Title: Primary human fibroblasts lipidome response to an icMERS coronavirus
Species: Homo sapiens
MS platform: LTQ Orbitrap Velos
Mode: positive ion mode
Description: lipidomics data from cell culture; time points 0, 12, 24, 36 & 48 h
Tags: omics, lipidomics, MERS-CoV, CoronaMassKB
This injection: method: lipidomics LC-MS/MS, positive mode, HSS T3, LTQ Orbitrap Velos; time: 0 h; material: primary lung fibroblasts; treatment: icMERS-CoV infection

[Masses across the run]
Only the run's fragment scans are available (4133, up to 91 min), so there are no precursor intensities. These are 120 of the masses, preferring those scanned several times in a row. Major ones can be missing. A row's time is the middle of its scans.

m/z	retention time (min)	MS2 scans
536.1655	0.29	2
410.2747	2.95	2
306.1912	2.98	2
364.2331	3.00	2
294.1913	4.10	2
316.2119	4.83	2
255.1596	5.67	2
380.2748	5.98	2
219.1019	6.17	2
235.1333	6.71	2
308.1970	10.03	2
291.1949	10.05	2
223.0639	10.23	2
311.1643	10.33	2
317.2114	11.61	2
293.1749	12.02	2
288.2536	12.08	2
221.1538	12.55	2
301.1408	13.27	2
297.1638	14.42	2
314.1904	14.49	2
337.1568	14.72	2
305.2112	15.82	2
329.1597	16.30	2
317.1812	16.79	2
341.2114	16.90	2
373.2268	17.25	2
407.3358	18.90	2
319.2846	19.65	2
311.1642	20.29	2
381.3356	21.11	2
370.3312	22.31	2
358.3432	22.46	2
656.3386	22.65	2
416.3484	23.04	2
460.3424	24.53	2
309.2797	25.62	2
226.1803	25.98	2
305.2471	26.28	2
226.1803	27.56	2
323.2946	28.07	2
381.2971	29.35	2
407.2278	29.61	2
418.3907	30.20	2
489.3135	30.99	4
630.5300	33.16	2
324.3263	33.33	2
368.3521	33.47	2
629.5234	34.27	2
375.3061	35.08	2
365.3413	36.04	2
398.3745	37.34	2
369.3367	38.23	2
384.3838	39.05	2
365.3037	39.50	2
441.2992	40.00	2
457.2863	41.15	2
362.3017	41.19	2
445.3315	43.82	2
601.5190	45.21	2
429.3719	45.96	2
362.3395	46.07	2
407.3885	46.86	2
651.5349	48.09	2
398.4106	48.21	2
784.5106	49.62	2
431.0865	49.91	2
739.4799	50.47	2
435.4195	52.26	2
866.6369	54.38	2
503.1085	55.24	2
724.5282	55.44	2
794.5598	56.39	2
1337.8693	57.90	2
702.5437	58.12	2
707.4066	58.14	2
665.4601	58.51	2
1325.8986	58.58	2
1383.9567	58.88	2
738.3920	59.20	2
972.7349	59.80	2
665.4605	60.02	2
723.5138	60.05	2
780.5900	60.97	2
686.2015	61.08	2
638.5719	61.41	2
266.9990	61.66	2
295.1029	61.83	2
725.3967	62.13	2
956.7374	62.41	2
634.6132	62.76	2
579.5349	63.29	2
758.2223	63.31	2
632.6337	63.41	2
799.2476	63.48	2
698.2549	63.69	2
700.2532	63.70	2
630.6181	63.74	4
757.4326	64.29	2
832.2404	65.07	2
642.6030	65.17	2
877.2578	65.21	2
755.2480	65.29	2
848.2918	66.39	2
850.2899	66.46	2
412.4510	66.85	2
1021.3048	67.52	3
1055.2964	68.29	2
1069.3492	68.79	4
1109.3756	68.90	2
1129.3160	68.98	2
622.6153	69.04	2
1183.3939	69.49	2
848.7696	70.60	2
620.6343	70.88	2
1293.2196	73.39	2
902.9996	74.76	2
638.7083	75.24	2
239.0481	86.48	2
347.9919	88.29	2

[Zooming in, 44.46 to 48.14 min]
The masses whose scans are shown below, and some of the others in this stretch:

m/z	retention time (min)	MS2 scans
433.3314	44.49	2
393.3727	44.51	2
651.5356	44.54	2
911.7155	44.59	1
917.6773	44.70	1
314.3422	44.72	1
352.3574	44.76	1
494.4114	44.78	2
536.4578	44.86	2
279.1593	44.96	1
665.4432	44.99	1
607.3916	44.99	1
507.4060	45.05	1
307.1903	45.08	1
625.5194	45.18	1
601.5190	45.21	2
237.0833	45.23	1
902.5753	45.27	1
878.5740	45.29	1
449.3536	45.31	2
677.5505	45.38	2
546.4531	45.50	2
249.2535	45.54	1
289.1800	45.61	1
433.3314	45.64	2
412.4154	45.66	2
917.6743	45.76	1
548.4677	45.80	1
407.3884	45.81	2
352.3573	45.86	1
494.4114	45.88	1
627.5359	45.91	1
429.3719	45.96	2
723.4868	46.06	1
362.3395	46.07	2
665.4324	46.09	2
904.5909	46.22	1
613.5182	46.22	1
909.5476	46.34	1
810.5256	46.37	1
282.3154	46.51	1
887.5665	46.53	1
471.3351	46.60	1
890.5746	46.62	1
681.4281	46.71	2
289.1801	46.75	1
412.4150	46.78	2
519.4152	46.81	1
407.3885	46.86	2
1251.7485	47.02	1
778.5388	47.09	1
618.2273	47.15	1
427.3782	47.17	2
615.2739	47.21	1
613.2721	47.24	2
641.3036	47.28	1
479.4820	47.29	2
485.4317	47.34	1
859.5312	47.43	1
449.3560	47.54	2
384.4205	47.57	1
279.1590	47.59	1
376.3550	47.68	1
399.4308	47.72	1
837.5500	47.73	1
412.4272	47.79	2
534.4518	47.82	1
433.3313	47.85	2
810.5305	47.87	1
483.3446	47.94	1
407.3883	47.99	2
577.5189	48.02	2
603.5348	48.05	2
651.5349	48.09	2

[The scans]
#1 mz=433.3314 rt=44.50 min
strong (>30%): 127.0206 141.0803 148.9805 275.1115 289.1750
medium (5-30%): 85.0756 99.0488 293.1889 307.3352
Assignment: Tentative composition C27H45O4+. This scan alone may not settle the call. Some main peaks are unassigned, so the spectrum may be mixed.

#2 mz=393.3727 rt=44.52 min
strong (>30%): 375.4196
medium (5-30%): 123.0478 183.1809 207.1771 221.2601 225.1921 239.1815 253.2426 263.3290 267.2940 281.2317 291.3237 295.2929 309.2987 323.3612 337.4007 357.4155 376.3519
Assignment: Tentative composition C26H49O2+. This scan alone may not settle the call. Some main peaks are unassigned, so the spectrum may be mixed.

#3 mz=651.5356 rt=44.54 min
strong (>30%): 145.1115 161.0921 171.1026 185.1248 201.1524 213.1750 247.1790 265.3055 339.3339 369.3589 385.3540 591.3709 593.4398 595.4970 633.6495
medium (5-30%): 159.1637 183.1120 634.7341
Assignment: Tentative composition C43H71O4+. This scan alone may not settle the call. Some main peaks are unassigned, so the spectrum may be mixed.

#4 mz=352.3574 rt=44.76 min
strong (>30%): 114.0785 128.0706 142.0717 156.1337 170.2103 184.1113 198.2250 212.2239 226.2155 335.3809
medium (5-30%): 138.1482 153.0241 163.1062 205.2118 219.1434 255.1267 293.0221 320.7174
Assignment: Tentative composition C23H46NO+. Some main peaks are unassigned, so the spectrum may be mixed.

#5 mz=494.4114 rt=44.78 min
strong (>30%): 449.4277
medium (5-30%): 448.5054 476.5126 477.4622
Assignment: Tentative composition C30H54NO4+. The selected precursor is its M+2 isotope peak.

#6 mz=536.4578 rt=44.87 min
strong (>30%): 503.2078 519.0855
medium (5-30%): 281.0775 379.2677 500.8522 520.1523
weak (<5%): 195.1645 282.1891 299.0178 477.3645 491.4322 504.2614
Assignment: Reads as siloxane background ion. This scan alone may not settle the call. Confidence 0.93.

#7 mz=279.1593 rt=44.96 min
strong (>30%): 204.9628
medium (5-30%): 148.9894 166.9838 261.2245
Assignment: Ion formula C16H23O4+; adduct and structure open. This scan alone may not settle the call. Some main peaks are unassigned, so the spectrum may be mixed.

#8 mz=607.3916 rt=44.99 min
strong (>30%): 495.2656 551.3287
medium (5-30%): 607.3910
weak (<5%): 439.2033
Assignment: Tentative composition C38H56O4P+. Confidence 0.70.
Ranked candidates for C38H55O4P [M+H]+:
- CC(C)(C)c1ccc(OP(=O)(Oc2ccc(C(C)(C)C)cc2C(C)(C)C)Oc2ccc(C(C)(C)C)cc2C(C)(C)C)cc1 (in silico) 0.14
- something else 0.86

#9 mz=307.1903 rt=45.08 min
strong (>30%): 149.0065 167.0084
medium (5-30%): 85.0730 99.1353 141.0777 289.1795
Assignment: Ion formula C18H27O4+; adduct and structure open. This scan alone may not settle the call. Some main peaks are unassigned, so the spectrum may be mixed.

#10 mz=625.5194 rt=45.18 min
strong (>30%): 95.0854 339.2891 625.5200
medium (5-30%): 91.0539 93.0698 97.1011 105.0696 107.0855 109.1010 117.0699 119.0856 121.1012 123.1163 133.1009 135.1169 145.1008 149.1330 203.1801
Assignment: Tentative composition C41H69O4+. This scan alone may not settle the call. Confidence 0.80.

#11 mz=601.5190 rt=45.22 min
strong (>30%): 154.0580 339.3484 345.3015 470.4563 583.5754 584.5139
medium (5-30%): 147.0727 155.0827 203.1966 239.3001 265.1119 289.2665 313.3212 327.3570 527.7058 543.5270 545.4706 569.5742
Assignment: Tentative composition C39H69O4+. This scan alone may not settle the call. Some main peaks are unassigned, so the spectrum may be mixed.

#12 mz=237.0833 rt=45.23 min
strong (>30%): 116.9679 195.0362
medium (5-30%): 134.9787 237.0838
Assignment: Reads as inorganic or metal-containing ion. Confidence 0.93.

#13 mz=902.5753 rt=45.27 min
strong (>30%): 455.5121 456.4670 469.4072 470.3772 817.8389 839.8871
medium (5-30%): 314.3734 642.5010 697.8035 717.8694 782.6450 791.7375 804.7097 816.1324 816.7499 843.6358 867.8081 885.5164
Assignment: Tentative composition C47H85NO13P+. Some main peaks are unassigned, so the spectrum may be mixed.

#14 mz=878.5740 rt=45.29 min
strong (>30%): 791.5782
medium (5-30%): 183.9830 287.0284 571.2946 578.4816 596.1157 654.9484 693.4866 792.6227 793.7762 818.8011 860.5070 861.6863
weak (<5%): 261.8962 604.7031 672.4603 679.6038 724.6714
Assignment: A weak lead: PI 36:3, C45H81O13P, [M+NH4]+. Another ion of the same compound would help confirm this. Confidence 0.61.

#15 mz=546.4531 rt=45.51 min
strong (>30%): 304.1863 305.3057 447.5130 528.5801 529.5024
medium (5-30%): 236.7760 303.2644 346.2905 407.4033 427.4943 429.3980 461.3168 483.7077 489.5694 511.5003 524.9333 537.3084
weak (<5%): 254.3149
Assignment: Tentative composition C34H60NO4+. This scan alone may not settle the call. Some main peaks are unassigned, so the spectrum may be mixed.

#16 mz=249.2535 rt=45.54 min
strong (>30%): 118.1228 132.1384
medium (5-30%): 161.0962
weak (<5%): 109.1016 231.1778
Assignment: By mass alone: 132.1384 C7H18NO+, 118.1228 C6H16NO+.

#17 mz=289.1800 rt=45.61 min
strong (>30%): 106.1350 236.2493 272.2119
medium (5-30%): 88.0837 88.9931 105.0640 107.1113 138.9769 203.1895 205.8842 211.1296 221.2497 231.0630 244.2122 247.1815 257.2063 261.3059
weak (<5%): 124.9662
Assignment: Tentative composition C18H25O3+. Another ion of the same compound would help confirm this. Some main peaks are unassigned, so the spectrum may be mixed.

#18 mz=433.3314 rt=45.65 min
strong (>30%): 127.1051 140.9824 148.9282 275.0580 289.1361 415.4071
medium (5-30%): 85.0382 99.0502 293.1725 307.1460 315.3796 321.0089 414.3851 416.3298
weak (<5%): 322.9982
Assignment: Tentative composition C27H45O4+. Some main peaks are unassigned, so the spectrum may be mixed.

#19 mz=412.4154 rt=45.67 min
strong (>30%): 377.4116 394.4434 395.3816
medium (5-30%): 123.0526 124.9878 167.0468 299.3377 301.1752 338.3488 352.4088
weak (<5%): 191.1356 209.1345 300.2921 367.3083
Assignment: Tentative composition C26H54NO2+. This scan alone may not settle the call. Some main peaks are unassigned, so the spectrum may be mixed.

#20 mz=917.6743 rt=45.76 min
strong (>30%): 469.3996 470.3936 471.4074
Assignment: Tentative composition C53H94N2O8P+. This scan alone may not settle the call. Confidence 0.71.

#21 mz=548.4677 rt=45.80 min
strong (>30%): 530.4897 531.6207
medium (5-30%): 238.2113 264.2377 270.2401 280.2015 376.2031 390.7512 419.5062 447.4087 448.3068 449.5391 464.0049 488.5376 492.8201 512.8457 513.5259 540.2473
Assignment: Tentative composition C34H62NO4+. This scan alone may not settle the call. Some main peaks are unassigned, so the spectrum may be mixed.

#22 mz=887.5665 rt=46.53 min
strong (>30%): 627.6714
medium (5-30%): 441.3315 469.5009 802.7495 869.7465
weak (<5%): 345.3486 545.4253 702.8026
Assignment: Tentative composition C47H84O13P+. Another ion of the same compound would help confirm this. Some main peaks are unassigned, so the spectrum may be mixed.

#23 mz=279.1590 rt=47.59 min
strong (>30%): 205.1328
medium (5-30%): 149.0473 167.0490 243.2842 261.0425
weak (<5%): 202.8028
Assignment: Ion formula C16H23O4+; adduct and structure open. This scan alone may not settle the call. Some main peaks are unassigned, so the spectrum may be mixed.

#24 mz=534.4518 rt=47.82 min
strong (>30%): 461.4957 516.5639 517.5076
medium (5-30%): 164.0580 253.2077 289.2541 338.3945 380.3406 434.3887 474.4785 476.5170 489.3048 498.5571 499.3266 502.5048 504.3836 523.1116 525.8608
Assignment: Tentative composition C33H60NO4+. This scan alone may not settle the call. Some main peaks are unassigned, so the spectrum may be mixed.

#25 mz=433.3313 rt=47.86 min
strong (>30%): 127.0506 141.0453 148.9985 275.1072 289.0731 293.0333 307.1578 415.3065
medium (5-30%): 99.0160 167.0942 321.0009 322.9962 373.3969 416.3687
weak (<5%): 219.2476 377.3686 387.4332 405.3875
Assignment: Tentative composition C27H45O4+. This scan alone may not settle the call. Some main peaks are unassigned, so the spectrum may be mixed.

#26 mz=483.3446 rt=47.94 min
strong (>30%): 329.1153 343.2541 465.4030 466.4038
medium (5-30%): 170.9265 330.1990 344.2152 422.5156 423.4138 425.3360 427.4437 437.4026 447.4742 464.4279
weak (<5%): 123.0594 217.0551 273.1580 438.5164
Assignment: Ion formula C29H48NaO4+; adduct and structure open. Another ion of the same compound would help confirm this.

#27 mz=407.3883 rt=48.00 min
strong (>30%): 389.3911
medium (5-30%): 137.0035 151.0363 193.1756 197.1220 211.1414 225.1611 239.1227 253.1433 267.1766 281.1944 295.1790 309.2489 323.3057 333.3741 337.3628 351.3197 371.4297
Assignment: Ion formula C27H51O2+; adduct and structure open. This scan alone may not settle the call. Some main peaks are unassigned, so the spectrum may be mixed.

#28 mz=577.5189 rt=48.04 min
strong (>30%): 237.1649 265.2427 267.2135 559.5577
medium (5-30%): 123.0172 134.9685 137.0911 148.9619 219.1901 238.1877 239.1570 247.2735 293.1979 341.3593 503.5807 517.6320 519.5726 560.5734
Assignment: Ion formula C37H69O4+; adduct and structure open. This scan alone may not settle the call. Some main peaks are unassigned, so the spectrum may be mixed.

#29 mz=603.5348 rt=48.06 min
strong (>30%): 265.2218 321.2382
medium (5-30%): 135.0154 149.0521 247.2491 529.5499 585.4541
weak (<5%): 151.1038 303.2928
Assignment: Tentative composition C39H71O4+. Some main peaks are unassigned, so the spectrum may be mixed.

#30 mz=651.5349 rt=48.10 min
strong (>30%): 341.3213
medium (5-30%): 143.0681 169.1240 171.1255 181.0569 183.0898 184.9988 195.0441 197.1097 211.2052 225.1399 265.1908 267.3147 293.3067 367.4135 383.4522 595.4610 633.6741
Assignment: Ion C43H71O4+, likely [M+H-H2O]+ of C43H72O5; structure open. This scan alone may not settle the call. Confidence 0.88.

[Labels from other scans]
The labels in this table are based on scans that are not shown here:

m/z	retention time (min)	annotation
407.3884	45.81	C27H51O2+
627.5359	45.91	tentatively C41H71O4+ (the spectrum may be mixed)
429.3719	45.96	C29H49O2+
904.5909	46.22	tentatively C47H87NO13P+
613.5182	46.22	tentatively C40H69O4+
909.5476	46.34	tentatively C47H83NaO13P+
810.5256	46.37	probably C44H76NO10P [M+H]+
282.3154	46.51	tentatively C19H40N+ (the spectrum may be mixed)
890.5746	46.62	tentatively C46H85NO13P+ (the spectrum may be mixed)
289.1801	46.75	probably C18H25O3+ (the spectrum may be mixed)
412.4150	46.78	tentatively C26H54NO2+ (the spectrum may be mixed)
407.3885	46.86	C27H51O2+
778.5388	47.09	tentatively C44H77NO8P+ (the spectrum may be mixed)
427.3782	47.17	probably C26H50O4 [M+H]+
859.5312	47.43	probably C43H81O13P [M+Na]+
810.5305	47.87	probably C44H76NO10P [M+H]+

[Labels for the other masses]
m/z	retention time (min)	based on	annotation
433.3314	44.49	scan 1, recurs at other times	tentatively C27H45O4+ (the spectrum may be mixed) (perhaps background, or a peak's tail)
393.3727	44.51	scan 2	tentatively C26H49O2+ (the spectrum may be mixed)
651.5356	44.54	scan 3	tentatively C43H71O4+ (the spectrum may be mixed)
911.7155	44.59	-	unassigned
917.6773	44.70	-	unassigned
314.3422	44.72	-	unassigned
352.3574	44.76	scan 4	tentatively C23H46NO+ (the spectrum may be mixed)
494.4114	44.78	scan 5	perhaps an isotope peak of C30H54NO4+
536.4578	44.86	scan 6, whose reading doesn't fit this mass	unassigned
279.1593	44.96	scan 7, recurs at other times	probably C16H23O4+ (the spectrum may be mixed) (perhaps background, or a peak's tail)
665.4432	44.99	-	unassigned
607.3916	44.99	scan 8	tentatively C38H56O4P+
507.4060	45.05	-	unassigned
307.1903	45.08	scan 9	probably C18H27O4+ (the spectrum may be mixed)
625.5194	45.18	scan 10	tentatively C41H69O4+
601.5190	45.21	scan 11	tentatively C39H69O4+ (the spectrum may be mixed)
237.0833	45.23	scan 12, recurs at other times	probably an inorganic or metal-containing ion (perhaps background, or a peak's tail)
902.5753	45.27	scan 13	tentatively C47H85NO13P+ (the spectrum may be mixed)
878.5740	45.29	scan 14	tentatively PI 36:3, C45H81O13P [M+NH4]+
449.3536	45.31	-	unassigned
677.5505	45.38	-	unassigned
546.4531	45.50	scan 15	tentatively C34H60NO4+ (the spectrum may be mixed)
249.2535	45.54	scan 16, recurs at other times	unassigned (perhaps background, or a peak's tail)
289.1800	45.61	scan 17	tentatively C18H25O3+ (the spectrum may be mixed)
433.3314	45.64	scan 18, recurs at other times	tentatively C27H45O4+ (the spectrum may be mixed) (perhaps background, or a peak's tail)
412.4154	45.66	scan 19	tentatively C26H54NO2+ (the spectrum may be mixed)
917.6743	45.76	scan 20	tentatively C53H94N2O8P+
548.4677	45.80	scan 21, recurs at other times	tentatively C34H62NO4+ (the spectrum may be mixed) (perhaps background, or a peak's tail)
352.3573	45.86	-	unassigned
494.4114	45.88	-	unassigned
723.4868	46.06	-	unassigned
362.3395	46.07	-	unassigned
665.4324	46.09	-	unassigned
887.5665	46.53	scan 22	tentatively C47H84O13P+ (the spectrum may be mixed)
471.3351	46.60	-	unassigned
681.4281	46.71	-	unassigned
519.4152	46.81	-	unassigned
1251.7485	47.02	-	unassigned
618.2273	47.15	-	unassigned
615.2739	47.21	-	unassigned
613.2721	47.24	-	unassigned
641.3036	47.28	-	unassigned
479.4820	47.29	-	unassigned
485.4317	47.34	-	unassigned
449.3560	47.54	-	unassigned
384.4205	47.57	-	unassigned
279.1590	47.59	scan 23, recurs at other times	probably C16H23O4+ (the spectrum may be mixed) (perhaps background, or a peak's tail)
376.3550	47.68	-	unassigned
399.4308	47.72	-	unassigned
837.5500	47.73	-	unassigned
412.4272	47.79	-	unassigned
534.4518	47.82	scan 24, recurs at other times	tentatively C33H60NO4+ (the spectrum may be mixed) (perhaps background, or a peak's tail)
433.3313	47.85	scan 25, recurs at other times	tentatively C27H45O4+ (the spectrum may be mixed) (perhaps background, or a peak's tail)
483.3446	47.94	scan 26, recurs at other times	probably C29H48NaO4+ (perhaps background, or a peak's tail)
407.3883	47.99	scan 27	probably C27H51O2+ (the spectrum may be mixed)
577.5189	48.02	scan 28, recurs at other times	probably C37H69O4+ (the spectrum may be mixed) (perhaps background, or a peak's tail)
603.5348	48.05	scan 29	tentatively C39H71O4+ (the spectrum may be mixed)
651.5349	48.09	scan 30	probably C43H72O5 [M+H-H2O]+